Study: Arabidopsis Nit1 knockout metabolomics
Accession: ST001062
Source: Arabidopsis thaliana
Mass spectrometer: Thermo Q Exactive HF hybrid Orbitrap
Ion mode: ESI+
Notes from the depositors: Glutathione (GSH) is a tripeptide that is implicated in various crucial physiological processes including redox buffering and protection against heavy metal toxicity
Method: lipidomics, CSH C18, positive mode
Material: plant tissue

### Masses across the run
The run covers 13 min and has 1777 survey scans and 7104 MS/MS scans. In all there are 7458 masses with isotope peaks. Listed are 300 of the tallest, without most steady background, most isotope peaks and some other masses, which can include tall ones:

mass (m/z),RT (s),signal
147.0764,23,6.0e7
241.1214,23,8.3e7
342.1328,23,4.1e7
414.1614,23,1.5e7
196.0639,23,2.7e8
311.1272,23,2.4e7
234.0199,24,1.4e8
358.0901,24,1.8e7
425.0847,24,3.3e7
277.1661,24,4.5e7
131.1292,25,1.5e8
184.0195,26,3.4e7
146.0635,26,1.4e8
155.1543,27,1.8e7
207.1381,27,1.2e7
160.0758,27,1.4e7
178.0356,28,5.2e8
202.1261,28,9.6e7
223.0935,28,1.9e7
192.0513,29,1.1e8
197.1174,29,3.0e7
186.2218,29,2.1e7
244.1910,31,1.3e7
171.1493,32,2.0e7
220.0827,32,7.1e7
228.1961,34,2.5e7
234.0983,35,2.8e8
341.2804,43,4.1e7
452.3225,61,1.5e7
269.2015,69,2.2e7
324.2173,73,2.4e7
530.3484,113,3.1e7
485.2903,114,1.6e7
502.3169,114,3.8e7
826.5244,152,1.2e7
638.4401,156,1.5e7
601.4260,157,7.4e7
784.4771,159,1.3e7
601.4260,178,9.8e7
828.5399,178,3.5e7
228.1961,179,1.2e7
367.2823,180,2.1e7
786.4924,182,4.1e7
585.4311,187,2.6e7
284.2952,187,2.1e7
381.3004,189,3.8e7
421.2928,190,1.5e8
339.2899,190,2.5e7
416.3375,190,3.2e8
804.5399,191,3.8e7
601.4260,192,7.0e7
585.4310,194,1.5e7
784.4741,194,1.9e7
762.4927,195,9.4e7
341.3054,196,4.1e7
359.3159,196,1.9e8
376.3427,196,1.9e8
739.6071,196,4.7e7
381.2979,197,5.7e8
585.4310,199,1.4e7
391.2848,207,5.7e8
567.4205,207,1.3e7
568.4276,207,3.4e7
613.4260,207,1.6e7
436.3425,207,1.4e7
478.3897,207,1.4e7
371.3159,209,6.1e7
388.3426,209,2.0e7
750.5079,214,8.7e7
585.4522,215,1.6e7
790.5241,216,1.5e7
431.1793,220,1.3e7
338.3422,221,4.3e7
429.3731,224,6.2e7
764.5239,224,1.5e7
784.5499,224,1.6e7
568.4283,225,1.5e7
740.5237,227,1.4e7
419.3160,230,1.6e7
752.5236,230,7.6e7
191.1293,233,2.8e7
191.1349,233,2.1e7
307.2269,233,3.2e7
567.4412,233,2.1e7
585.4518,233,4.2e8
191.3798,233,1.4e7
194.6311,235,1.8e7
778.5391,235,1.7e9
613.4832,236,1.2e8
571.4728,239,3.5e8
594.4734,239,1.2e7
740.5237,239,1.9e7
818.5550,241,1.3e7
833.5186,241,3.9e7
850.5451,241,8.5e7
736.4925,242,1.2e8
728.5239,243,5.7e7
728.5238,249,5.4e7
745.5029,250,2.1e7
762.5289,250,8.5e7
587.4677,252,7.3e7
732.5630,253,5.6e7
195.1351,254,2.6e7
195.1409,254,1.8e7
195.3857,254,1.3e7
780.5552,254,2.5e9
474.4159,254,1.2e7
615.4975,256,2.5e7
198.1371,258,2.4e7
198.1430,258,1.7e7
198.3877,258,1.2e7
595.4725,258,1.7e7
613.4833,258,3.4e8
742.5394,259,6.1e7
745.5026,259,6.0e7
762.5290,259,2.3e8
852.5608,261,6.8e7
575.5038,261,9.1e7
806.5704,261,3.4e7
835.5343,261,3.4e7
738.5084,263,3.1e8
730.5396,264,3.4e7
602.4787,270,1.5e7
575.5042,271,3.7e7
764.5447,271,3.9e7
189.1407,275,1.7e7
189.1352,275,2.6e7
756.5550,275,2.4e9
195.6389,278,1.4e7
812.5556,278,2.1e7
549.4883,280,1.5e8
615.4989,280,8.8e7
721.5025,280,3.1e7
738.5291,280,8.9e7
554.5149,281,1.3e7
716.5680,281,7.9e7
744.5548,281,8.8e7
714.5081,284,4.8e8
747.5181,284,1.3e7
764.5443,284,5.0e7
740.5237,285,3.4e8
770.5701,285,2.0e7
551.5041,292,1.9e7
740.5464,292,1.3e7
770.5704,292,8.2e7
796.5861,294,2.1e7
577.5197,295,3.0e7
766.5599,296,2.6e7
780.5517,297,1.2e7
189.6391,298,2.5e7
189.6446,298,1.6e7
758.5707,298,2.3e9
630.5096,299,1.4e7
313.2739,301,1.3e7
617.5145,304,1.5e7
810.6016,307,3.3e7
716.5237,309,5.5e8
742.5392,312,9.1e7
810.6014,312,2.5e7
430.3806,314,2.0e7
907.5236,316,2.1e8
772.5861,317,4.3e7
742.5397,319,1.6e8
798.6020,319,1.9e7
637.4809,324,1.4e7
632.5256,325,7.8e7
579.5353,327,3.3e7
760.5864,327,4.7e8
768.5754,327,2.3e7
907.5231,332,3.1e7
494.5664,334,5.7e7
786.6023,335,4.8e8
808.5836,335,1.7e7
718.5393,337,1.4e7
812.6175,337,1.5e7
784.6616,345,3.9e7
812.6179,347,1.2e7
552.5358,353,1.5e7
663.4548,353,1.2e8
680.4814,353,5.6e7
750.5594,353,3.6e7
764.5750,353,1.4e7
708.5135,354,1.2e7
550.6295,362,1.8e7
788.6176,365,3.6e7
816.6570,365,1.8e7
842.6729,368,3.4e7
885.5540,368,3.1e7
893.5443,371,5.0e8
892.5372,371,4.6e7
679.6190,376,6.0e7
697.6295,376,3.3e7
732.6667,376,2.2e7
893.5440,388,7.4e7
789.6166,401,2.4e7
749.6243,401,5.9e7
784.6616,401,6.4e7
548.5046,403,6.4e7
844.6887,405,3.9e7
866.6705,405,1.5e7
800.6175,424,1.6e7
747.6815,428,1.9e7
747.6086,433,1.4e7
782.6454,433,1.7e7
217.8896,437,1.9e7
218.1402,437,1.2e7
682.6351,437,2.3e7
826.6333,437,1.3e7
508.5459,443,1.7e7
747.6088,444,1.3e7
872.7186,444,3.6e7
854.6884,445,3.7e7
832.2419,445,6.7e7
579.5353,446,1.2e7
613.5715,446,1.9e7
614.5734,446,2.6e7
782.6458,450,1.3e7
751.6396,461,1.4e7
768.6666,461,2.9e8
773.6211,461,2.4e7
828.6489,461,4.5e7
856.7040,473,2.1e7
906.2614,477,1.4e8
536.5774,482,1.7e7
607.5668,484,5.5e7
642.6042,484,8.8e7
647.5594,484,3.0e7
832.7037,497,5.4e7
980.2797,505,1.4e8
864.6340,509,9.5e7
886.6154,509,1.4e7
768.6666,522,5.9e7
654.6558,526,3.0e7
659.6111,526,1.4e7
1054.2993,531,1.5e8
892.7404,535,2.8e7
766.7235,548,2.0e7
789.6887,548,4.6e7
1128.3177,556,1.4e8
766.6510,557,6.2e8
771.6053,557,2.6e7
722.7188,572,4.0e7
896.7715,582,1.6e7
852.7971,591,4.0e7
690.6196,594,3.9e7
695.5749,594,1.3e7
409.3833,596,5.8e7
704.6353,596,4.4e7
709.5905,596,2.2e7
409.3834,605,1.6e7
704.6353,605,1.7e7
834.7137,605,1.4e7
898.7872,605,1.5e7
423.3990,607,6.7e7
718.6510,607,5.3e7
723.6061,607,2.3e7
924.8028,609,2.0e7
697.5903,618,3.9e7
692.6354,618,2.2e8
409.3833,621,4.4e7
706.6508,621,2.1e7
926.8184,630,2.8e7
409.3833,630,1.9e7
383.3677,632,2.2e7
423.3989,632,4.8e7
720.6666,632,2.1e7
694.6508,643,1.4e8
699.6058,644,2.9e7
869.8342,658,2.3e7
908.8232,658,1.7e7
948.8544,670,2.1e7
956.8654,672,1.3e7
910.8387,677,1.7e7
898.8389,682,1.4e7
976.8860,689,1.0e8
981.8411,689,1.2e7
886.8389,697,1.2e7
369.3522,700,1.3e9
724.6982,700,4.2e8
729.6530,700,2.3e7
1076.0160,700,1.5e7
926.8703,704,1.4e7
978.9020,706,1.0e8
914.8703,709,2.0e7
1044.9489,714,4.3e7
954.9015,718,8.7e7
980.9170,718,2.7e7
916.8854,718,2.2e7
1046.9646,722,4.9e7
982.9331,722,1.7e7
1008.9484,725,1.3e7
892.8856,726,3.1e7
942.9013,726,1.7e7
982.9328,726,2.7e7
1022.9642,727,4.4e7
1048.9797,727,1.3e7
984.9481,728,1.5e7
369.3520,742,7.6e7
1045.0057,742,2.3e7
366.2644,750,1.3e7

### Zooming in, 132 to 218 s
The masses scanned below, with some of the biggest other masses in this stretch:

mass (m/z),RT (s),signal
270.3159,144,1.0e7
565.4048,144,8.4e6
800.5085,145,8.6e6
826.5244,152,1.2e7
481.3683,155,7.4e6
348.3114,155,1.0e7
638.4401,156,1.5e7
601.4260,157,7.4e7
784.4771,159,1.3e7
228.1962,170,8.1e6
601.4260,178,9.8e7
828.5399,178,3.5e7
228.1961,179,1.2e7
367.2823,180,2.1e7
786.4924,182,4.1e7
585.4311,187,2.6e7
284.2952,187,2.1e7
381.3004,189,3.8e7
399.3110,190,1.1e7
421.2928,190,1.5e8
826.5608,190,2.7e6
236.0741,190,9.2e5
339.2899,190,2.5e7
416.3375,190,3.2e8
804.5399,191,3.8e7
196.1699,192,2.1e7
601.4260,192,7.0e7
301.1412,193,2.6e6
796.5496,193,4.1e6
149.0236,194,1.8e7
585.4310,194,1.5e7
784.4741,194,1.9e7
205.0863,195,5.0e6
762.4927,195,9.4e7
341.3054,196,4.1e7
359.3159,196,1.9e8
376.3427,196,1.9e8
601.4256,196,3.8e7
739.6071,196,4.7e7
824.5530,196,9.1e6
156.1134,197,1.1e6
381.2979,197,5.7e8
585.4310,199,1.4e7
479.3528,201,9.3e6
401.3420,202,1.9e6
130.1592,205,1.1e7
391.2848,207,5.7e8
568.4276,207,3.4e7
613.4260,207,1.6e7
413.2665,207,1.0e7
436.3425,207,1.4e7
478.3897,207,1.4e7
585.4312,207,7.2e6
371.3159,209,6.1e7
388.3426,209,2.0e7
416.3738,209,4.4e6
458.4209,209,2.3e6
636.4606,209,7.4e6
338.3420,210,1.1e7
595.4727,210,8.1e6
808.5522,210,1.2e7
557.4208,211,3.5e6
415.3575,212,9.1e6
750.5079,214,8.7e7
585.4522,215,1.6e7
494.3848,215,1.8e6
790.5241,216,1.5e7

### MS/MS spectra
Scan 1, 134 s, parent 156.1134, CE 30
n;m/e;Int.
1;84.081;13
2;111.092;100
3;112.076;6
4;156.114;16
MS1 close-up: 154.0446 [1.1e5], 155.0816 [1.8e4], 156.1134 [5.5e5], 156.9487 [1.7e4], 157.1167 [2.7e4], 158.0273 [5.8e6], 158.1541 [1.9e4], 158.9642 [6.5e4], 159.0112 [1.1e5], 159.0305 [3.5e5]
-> Ion C7H14N3O+, likely [M+H]+ of C7H13N3O; structure open. Likely class: Carboxylic acids and derivatives.
Peak formulas, by exact mass: 84.081 C5H10N+ (loss of C2H4N2O) | 111.092 C6H11N2+ (loss of CH3NO) | 112.076 C6H10NO+ (loss of CH4N2) | 156.114 precursor

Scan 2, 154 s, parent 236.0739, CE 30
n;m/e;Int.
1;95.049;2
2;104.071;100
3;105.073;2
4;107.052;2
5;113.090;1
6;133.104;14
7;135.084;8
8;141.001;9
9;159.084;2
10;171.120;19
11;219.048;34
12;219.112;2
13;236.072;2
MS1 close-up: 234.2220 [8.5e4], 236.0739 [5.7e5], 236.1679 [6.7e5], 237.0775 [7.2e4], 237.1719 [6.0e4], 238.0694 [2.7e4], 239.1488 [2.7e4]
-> Tentative composition C12H14NO2S+. This spectrum alone may not be enough to confirm it. The spectrum may be mixed.
Peak formulas, by exact mass: 141.001 C6H5O2S+ (loss of C6H9N) | 219.048 C12H11O2S+ (loss of NH3) | 236.072 precursor

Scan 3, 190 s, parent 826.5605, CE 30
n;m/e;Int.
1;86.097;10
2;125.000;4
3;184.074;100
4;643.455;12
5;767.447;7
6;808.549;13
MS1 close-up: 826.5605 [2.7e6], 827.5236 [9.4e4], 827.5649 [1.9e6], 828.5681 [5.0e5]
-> Ion formula C45H81NO10P+; adduct and structure open. Likely class: Glycerophospholipids.
Peak formulas, by exact mass: 86.097 C5H12N+ | 184.074 C5H15NO4P+ | 643.455 C32H68O10P+ | 808.549 C45H79NO9P+ (loss of H2O)
Ranked candidates for C45H80NO10P [M+H]+: CCCCCCCCCCCCCCCCC(=O)OC(COC(=O)CCCC=CCC1C=CC(=O)C1C=CC(O)CCCCC)COP(=O)([O-])OCC[N+](C)(C)C, p=11% | CCCCCCCCCCCCCCCCC(=O)OCC(COP(=O)([O-])OCC[N+](C)(C)C)OC(=O)CCCC=CCC1C=CC(=O)C1C=CC(O)CCCCC, p=7% | other, p=82%

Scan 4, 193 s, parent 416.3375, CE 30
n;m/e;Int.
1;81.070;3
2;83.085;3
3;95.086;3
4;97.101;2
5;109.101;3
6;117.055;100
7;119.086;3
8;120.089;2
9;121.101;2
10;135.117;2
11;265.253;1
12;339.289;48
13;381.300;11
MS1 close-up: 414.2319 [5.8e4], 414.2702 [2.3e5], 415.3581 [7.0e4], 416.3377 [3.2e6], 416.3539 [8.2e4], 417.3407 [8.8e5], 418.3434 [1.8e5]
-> Ion formula C23H46NO5+; adduct and structure open. Likely class: Glycerolipids.
Peak formulas, by exact mass: 117.055 C5H9O3+ | 339.289 C21H39O3+ (loss of C2H7NO2) | 381.300 C23H41O4+ (loss of H2O + NH3)

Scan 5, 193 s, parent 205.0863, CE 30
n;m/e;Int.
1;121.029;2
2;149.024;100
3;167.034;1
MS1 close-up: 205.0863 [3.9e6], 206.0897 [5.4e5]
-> Ion formula C12H13O3+; adduct and structure open.
Peak formulas, by exact mass: 149.024 C8H5O3+ (loss of C4H8)

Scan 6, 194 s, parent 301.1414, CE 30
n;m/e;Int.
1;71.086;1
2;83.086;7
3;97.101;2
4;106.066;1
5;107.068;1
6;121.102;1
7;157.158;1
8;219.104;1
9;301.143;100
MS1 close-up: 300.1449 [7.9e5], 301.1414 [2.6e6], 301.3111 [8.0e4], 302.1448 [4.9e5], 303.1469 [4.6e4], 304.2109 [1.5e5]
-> Ion formula C16H22NaO4+; adduct and structure open. Likely class: Benzene and substituted derivatives. Another ion of the same compound would help confirm this.
Peak formulas, by exact mass: 71.086 C5H11+ | 83.086 C6H11+ | 97.101 C7H13+ | 301.143 precursor

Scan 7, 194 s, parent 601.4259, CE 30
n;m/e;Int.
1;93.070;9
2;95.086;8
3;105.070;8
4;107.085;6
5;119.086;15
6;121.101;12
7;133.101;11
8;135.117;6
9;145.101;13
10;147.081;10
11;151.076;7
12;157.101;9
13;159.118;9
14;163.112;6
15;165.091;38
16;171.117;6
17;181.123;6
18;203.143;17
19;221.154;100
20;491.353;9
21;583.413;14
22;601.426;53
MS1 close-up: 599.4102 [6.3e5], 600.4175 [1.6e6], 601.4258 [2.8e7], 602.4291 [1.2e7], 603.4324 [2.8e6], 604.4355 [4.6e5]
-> Ion formula C40H57O4+; adduct and structure open. Likely class: Prenol lipids.
Peak formulas, by exact mass: 93.070 C7H9+ | 95.086 C7H11+ | 105.070 C8H9+ | 107.085 C8H11+ | 119.086 C9H11+ | 133.101 C10H13+ | 145.101 C11H13+ | 147.081 C10H11O+ | 151.076 C9H11O2+ | 157.101 C12H13+ | 159.118 C12H15+ | 163.112 C11H15O+ | 165.091 C10H13O2+ | 171.117 C13H15+ | 181.123 C11H17O2+ | 203.143 C14H19O+ | 221.154 C14H21O2+ | 491.353 C33H47O3+ | 601.426 precursor

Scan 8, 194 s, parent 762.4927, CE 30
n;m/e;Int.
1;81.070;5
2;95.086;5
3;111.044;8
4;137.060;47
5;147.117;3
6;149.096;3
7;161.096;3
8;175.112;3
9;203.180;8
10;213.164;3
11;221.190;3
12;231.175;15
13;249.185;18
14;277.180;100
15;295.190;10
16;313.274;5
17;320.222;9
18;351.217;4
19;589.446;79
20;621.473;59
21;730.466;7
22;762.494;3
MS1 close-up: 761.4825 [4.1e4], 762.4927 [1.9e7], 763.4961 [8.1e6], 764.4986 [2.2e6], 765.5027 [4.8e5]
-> Ion formula C39H73NO11P+; adduct and structure open. Likely class: Glycerophospholipids. Another ion of the same compound would help confirm this.
Peak formulas, by exact mass: 81.070 C6H9+ | 95.086 C7H11+ | 111.044 C6H7O2+ | 137.060 C8H9O2+ | 203.180 C15H23+ | 231.175 C16H23O+ | 249.185 C16H25O2+ | 277.180 C17H25O3+ | 295.190 C17H27O4+ | 313.274 C19H37O3+ | 320.222 C19H30NO3+ | 589.446 C36H61O6+ | 621.473 C37H65O7+ | 730.466 C38H69NO10P+ (loss of CH4O) | 762.494 precursor

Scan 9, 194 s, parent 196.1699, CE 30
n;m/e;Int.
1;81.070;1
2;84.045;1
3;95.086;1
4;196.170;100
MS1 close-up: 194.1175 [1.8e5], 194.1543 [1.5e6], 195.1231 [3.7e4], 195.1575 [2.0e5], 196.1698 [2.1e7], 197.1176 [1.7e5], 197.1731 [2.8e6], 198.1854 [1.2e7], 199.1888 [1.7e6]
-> Ion formula C12H22NO+; adduct and structure open.
Peak formulas, by exact mass: 81.070 C6H9+ | 84.045 C4H6NO+ | 95.086 C7H11+ | 196.170 precursor

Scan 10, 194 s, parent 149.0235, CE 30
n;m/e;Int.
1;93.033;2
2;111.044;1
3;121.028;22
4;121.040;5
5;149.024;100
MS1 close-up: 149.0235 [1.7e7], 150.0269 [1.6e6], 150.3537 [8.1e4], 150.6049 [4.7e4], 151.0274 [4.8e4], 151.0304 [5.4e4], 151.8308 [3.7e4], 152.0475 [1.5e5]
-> Ion formula C8H5O3+; adduct and structure open.
Peak formulas, by exact mass: 93.033 C6H5O+ (loss of C2O2) | 121.028 C7H5O2+ (loss of CO) | 149.024 precursor

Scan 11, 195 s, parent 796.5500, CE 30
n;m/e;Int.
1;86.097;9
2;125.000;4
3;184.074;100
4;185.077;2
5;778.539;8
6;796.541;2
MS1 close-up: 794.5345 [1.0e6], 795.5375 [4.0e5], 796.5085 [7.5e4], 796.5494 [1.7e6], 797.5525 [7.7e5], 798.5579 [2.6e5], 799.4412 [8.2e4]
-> Ion C44H79NO9P+, likely [M+H]+ of C44H78NO9P; structure open. Likely class: Glycerophospholipids.
Peak formulas, by exact mass: 86.097 C5H12N+ | 184.074 C5H15NO4P+ | 778.539 C44H77NO8P+ (loss of H2O) | 796.541 precursor

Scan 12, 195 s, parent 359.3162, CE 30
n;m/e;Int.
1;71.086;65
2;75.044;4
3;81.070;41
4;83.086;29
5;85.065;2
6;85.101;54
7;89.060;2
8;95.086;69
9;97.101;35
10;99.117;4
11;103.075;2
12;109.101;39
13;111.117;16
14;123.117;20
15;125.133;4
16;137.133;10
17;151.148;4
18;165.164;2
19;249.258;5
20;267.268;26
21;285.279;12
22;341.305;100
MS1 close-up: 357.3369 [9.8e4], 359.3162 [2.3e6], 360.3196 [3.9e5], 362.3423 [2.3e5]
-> Tentative: MG 18:0 (C21H42O4, [M+H]+). (monoacylglycerol).
Peak formulas, by exact mass: 71.086 C5H11+ | 75.044 C3H7O2+ | 81.070 C6H9+ | 83.086 C6H11+ | 85.065 C5H9O+ | 85.101 C6H13+ | 95.086 C7H11+ | 97.101 C7H13+ | 99.117 C7H15+ | 103.075 C5H11O2+ | 109.101 C8H13+ | 111.117 C8H15+ | 125.133 C9H17+ | 137.133 C10H17+ | 151.148 C11H19+ | 165.164 C12H21+ | 249.258 C18H33+ | 267.268 C18H35O+ (loss of C3H8O3) | 285.279 C18H37O2+ (loss of C3H6O2) | 341.305 C21H41O3+ (loss of H2O)

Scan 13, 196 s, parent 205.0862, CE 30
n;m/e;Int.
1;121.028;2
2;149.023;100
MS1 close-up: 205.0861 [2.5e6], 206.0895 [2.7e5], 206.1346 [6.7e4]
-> Ion formula C12H13O3+; adduct and structure open. Possibly formed in the source.
Peak formulas, by exact mass: 149.023 C8H5O3+ (loss of C4H8)

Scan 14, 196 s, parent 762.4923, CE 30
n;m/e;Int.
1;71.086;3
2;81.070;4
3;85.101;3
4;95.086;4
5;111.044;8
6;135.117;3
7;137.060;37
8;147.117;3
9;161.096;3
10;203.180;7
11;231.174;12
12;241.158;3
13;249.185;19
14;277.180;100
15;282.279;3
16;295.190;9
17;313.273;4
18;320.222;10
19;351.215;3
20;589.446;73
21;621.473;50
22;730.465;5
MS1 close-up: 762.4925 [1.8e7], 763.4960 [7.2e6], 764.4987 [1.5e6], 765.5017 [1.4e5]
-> Ion formula C39H73NO11P+; adduct and structure open. Likely class: Glycerophospholipids. Another ion of the same compound would help confirm this.
Peak formulas, by exact mass: 81.070 C6H9+ | 95.086 C7H11+ | 111.044 C6H7O2+ | 137.060 C8H9O2+ | 203.180 C15H23+ | 231.174 C16H23O+ | 249.185 C16H25O2+ | 277.180 C17H25O3+ | 295.190 C17H27O4+ | 320.222 C19H30NO3+ | 589.446 C36H61O6+ | 621.473 C37H65O7+ | 730.465 C38H69NO10P+ (loss of CH4O)

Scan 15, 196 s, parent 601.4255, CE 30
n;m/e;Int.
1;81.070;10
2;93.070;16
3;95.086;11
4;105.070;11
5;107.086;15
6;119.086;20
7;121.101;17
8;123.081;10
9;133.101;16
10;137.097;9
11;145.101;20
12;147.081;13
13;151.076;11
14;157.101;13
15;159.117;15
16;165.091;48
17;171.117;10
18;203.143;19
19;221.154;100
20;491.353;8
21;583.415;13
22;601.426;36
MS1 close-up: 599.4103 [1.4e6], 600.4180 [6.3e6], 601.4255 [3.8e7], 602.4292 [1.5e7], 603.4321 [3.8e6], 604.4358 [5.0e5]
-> Ion formula C40H57O4+; adduct and structure open. Likely class: Prenol lipids.
Peak formulas, by exact mass: 81.070 C6H9+ | 93.070 C7H9+ | 95.086 C7H11+ | 105.070 C8H9+ | 107.086 C8H11+ | 119.086 C9H11+ | 123.081 C8H11O+ | 133.101 C10H13+ | 137.097 C9H13O+ | 145.101 C11H13+ | 147.081 C10H11O+ | 151.076 C9H11O2+ | 157.101 C12H13+ | 159.117 C12H15+ | 165.091 C10H13O2+ | 171.117 C13H15+ | 203.143 C14H19O+ | 221.154 C14H21O2+ | 491.353 C33H47O3+ | 583.415 C40H55O3+ (loss of H2O) | 601.426 precursor

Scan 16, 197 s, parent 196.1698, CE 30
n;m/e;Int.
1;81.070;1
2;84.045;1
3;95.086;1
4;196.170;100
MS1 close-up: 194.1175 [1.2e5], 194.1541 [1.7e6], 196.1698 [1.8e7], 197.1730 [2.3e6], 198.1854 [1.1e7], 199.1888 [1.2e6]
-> Ion formula C12H22NO+; adduct and structure open.
Peak formulas, by exact mass: 81.070 C6H9+ | 84.045 C4H6NO+ | 95.086 C7H11+ | 196.170 precursor

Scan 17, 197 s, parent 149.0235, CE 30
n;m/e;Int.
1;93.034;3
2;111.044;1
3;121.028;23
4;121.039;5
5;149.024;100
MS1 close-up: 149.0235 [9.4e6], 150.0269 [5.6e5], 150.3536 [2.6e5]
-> Ion formula C8H5O3+; adduct and structure open.
Peak formulas, by exact mass: 93.034 C6H5O+ (loss of C2O2) | 121.028 C7H5O2+ (loss of CO) | 149.024 precursor

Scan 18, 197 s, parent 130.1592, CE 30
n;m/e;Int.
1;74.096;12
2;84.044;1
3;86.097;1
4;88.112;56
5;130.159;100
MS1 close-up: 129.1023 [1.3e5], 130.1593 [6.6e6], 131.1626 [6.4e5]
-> Ion formula C8H20N+; adduct and structure open. Likely class: Organonitrogen compounds.
Peak formulas, by exact mass: 74.096 C4H12N+ (loss of C4H8) | 88.112 C5H14N+ (loss of C3H6) | 130.159 precursor

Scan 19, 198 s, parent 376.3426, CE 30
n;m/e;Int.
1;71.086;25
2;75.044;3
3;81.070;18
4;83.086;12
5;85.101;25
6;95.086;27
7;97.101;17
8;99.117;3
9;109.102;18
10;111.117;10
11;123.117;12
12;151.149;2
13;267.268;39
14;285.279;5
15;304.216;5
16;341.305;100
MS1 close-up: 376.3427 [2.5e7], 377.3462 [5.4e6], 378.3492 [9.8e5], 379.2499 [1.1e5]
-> Appears at about the same time as scan 12, and the two masses fit one molecule, C21H42O4, as [M+H]+ there and [M+NH4]+ here. [M+NH4]+ of MG 18:0, C21H42O4; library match, given at the level the spectrum supports. Compound class: monoacylglycerol.
Peak formulas, by exact mass: 71.086 C5H11+ | 75.044 C3H7O2+ | 81.070 C6H9+ | 83.086 C6H11+ | 85.101 C6H13+ | 95.086 C7H11+ | 97.101 C7H13+ | 99.117 C7H15+ | 109.102 C8H13+ | 111.117 C8H15+ | 151.149 C11H19+ | 267.268 C18H35O+ | 285.279 C18H37O2+ (loss of C3H9NO2) | 341.305 C21H41O3+ (loss of H2O + NH3)

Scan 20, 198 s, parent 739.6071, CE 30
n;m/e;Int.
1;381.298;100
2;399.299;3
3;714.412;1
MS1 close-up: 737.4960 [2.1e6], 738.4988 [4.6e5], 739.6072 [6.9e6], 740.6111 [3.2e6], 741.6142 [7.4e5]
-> Appears at about the same time as scan 19, and the two masses fit one molecule, C21H42O4, as [M+NH4]+ there and [2M+Na]+ here. So this ion is probably C42H84NaO8+.
Peak formulas, by exact mass: 381.298 C21H42NaO4+

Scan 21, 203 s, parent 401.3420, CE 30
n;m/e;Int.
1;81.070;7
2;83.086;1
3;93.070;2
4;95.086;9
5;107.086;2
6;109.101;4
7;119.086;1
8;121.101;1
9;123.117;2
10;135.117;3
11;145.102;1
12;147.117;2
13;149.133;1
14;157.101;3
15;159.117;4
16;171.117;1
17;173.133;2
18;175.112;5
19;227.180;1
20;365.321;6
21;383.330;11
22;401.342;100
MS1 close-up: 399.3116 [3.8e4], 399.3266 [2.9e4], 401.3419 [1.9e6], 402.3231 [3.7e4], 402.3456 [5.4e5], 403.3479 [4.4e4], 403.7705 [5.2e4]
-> [M+H]+ of 7-Oxocholesterol (C27H44O2); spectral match. CC(C)CCCC(C)C1CCC2C3C(=O)C=C4CC(O)CCC4(C)C3CCC12C. (Lipids and lipid-like molecules / Steroids and steroid derivatives).
Peak formulas, by exact mass: 81.070 C6H9+ | 83.086 C6H11+ | 93.070 C7H9+ | 95.086 C7H11+ | 107.086 C8H11+ | 109.101 C8H13+ | 119.086 C9H11+ | 145.102 C11H13+ | 147.117 C11H15+ | 149.133 C11H17+ | 157.101 C12H13+ | 159.117 C12H15+ | 171.117 C13H15+ | 173.133 C13H17+ | 175.112 C12H15O+ | 365.321 C27H41+ (loss of 2 H2O) | 401.342 precursor

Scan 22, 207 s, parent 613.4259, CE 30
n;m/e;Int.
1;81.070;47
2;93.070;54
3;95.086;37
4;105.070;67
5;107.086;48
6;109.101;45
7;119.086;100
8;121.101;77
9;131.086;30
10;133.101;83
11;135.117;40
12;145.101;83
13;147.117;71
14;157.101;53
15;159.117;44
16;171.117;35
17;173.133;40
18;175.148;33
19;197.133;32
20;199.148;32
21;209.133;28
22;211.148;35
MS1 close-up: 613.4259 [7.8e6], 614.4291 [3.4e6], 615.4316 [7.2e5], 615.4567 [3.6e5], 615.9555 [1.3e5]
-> Tentative composition C41H57O4+.
Peak formulas, by exact mass: 81.070 C6H9+ | 93.070 C7H9+ | 95.086 C7H11+ | 105.070 C8H9+ | 107.086 C8H11+ | 109.101 C8H13+ | 119.086 C9H11+ | 131.086 C10H11+ | 133.101 C10H13+ | 145.101 C11H13+ | 147.117 C11H15+ | 157.101 C12H13+ | 159.117 C12H15+ | 171.117 C13H15+ | 173.133 C13H17+ | 175.148 C13H19+ | 197.133 C15H17+ | 199.148 C15H19+ | 209.133 C16H17+ | 211.148 C16H19+

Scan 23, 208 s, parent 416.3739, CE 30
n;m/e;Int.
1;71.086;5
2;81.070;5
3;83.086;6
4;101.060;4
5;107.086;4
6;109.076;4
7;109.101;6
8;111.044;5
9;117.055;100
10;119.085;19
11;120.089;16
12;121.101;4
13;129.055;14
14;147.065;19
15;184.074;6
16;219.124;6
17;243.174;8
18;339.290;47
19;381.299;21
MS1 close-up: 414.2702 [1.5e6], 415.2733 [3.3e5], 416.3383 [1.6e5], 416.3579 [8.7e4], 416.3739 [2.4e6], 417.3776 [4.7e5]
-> Ion formula C24H50NO4+; adduct and structure open. Likely class: Glycerolipids.
Peak formulas, by exact mass: 71.086 C5H11+ | 81.070 C6H9+ | 83.086 C6H11+ | 101.060 C5H9O2+ | 109.101 C8H13+ | 111.044 C6H7O2+ | 117.055 C5H9O3+ | 119.085 C9H11+ | 129.055 C6H9O3+ | 147.065 C6H11O4+ | 339.290 C21H39O3+

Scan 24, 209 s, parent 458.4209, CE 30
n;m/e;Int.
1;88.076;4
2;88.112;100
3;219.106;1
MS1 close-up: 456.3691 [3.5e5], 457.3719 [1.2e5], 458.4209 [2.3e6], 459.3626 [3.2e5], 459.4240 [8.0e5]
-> Ion formula C27H56NO4+; adduct and structure open.
Peak formulas, by exact mass: 88.112 C5H14N+

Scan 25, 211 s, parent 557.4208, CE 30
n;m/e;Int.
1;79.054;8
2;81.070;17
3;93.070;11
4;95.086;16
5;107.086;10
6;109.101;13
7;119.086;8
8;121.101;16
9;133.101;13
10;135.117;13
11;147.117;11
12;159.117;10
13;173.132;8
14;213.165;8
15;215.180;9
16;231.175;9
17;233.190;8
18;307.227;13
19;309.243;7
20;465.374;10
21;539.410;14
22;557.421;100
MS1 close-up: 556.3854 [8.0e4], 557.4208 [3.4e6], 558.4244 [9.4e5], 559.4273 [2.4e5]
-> Ion formula C35H57O5+; adduct and structure open.
Peak formulas, by exact mass: 79.054 C6H7+ | 81.070 C6H9+ | 93.070 C7H9+ | 95.086 C7H11+ | 107.086 C8H11+ | 109.101 C8H13+ | 119.086 C9H11+ | 133.101 C10H13+ | 147.117 C11H15+ | 159.117 C12H15+ | 173.132 C13H17+ | 213.165 C16H21+ | 215.180 C16H23+ | 231.175 C16H23O+ | 233.190 C16H25O+ | 307.227 C19H31O3+ | 309.243 C19H33O3+ | 465.374 C32H49O2+ (loss of C3H8O3) | 539.410 C35H55O4+ (loss of H2O) | 557.421 precursor

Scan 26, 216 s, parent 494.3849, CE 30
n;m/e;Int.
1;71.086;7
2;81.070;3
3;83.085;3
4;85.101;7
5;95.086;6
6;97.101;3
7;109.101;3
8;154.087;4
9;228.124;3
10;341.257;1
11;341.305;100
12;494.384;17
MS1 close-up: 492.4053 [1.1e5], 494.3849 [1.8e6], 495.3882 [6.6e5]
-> The ion is best explained as C29H52NO5+.
Peak formulas, by exact mass: 71.086 C5H11+ | 85.101 C6H13+ | 95.086 C7H11+ | 154.087 C8H12NO2+ | 341.305 C21H41O3+ | 494.384 precursor

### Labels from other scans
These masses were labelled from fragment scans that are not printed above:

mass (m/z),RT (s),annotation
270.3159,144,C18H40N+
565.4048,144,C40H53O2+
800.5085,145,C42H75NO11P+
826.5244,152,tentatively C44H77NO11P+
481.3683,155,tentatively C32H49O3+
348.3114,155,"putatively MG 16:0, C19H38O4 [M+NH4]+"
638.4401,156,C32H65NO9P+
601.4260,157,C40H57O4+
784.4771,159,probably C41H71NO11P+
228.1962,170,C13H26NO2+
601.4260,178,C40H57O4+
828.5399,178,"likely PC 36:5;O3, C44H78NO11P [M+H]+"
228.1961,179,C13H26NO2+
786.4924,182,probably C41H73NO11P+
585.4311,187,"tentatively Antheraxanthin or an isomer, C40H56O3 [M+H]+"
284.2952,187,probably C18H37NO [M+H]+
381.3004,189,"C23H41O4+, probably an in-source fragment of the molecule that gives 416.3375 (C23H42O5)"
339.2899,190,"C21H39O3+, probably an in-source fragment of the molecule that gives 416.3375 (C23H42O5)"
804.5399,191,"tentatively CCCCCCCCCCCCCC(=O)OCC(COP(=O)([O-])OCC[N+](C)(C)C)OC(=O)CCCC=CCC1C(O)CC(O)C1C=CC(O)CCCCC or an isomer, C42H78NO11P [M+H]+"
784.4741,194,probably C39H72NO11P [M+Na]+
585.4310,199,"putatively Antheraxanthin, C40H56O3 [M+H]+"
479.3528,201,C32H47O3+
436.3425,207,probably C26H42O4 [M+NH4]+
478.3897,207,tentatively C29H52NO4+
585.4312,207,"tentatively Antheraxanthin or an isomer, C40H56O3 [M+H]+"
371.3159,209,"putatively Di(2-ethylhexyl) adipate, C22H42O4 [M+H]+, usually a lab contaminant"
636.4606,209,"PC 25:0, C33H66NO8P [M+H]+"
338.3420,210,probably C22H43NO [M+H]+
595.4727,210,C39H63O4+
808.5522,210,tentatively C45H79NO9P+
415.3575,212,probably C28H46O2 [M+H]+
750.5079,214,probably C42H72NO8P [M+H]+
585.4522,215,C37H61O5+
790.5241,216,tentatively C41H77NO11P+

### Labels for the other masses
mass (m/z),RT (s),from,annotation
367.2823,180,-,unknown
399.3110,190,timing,probably [M+H]+ of the molecule that gives 416.3375 (C23H42O5)
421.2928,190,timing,probably [M+Na]+ of the molecule that gives 416.3375 (C23H42O5)
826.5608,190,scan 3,C45H81NO10P+
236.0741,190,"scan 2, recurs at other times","tentatively C12H14NO2S+ (the spectrum may be mixed) (perhaps background, or a peak's tail)"
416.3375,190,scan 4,"C23H46NO5+, which with 399.3110, 421.2928, 339.2899 and 381.3004 fits [M+NH4]+ of C23H42O5"
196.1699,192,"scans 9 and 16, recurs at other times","C12H22NO+ (perhaps background, or a peak's tail)"
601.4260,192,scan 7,C40H57O4+
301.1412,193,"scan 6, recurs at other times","probably C16H22NaO4+ (perhaps background, or a peak's tail)"
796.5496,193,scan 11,probably C44H78NO9P [M+H]+
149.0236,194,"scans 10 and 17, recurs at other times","C8H5O3+ (perhaps background, or a peak's tail)"
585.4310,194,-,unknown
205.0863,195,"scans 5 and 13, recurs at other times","C12H13O3+ (perhaps background, or a peak's tail)"
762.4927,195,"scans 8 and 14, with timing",probably [M+H]+ of the molecule that gives 784.4741 (C39H72NO11P)
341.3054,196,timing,probably [M+H-H2O]+ of the molecule that gives 376.3427 (putatively MG 18:0)
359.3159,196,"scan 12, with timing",probably [M+H]+ of the molecule that gives 376.3427 (putatively MG 18:0)
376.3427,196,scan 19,"putatively MG 18:0, C21H42O4 [M+NH4]+"
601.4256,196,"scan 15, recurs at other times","C40H57O4+ (perhaps background, or a peak's tail)"
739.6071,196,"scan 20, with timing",probably [2M+Na]+ of the molecule that gives 376.3427 (putatively MG 18:0)
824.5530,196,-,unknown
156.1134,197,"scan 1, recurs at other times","probably C7H13N3O [M+H]+ (perhaps background, or a peak's tail)"
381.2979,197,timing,probably [M+Na]+ of the molecule that gives 376.3427 (putatively MG 18:0)
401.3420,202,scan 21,"putatively 7-Oxocholesterol, C27H44O2 [M+H]+"
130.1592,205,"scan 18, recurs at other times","C8H20N+ (perhaps background, or a peak's tail)"
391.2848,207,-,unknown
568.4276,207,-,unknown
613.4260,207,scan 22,tentatively C41H57O4+
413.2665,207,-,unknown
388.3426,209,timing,"probably [M+NH4]+ of the molecule that gives 371.3159 (putatively Di(2-ethylhexyl) adipate), usually a lab contaminant"
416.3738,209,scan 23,C24H50NO4+
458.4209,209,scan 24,C27H56NO4+
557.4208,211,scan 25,C35H57O5+
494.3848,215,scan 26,C29H52NO5+

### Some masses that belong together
- At 190 s, 5 masses probably come from one molecule, C23H42O5: 416.3375 [M+NH4]+, 399.3110 [M+H]+, 421.2928 [M+Na]+, 339.2899 fragment and 381.3004 fragment.
- At 194 s, 2 masses probably come from one molecule, C39H72NO11P: 784.4741 [M+Na]+ and 762.4927 [M+H]+.
- At 196 s, 5 masses probably come from one molecule, putatively MG 18:0 (C21H42O4): 376.3427 [M+NH4]+, 359.3159 [M+H]+, 381.2979 [M+Na]+, 341.3054 [M+H-H2O]+ and 739.6071 [2M+Na]+.
- At 209 s, 2 masses probably come from one molecule, putatively Di(2-ethylhexyl) adipate (C22H42O4), usually a lab contaminant: 371.3159 [M+H]+ and 388.3426 [M+NH4]+.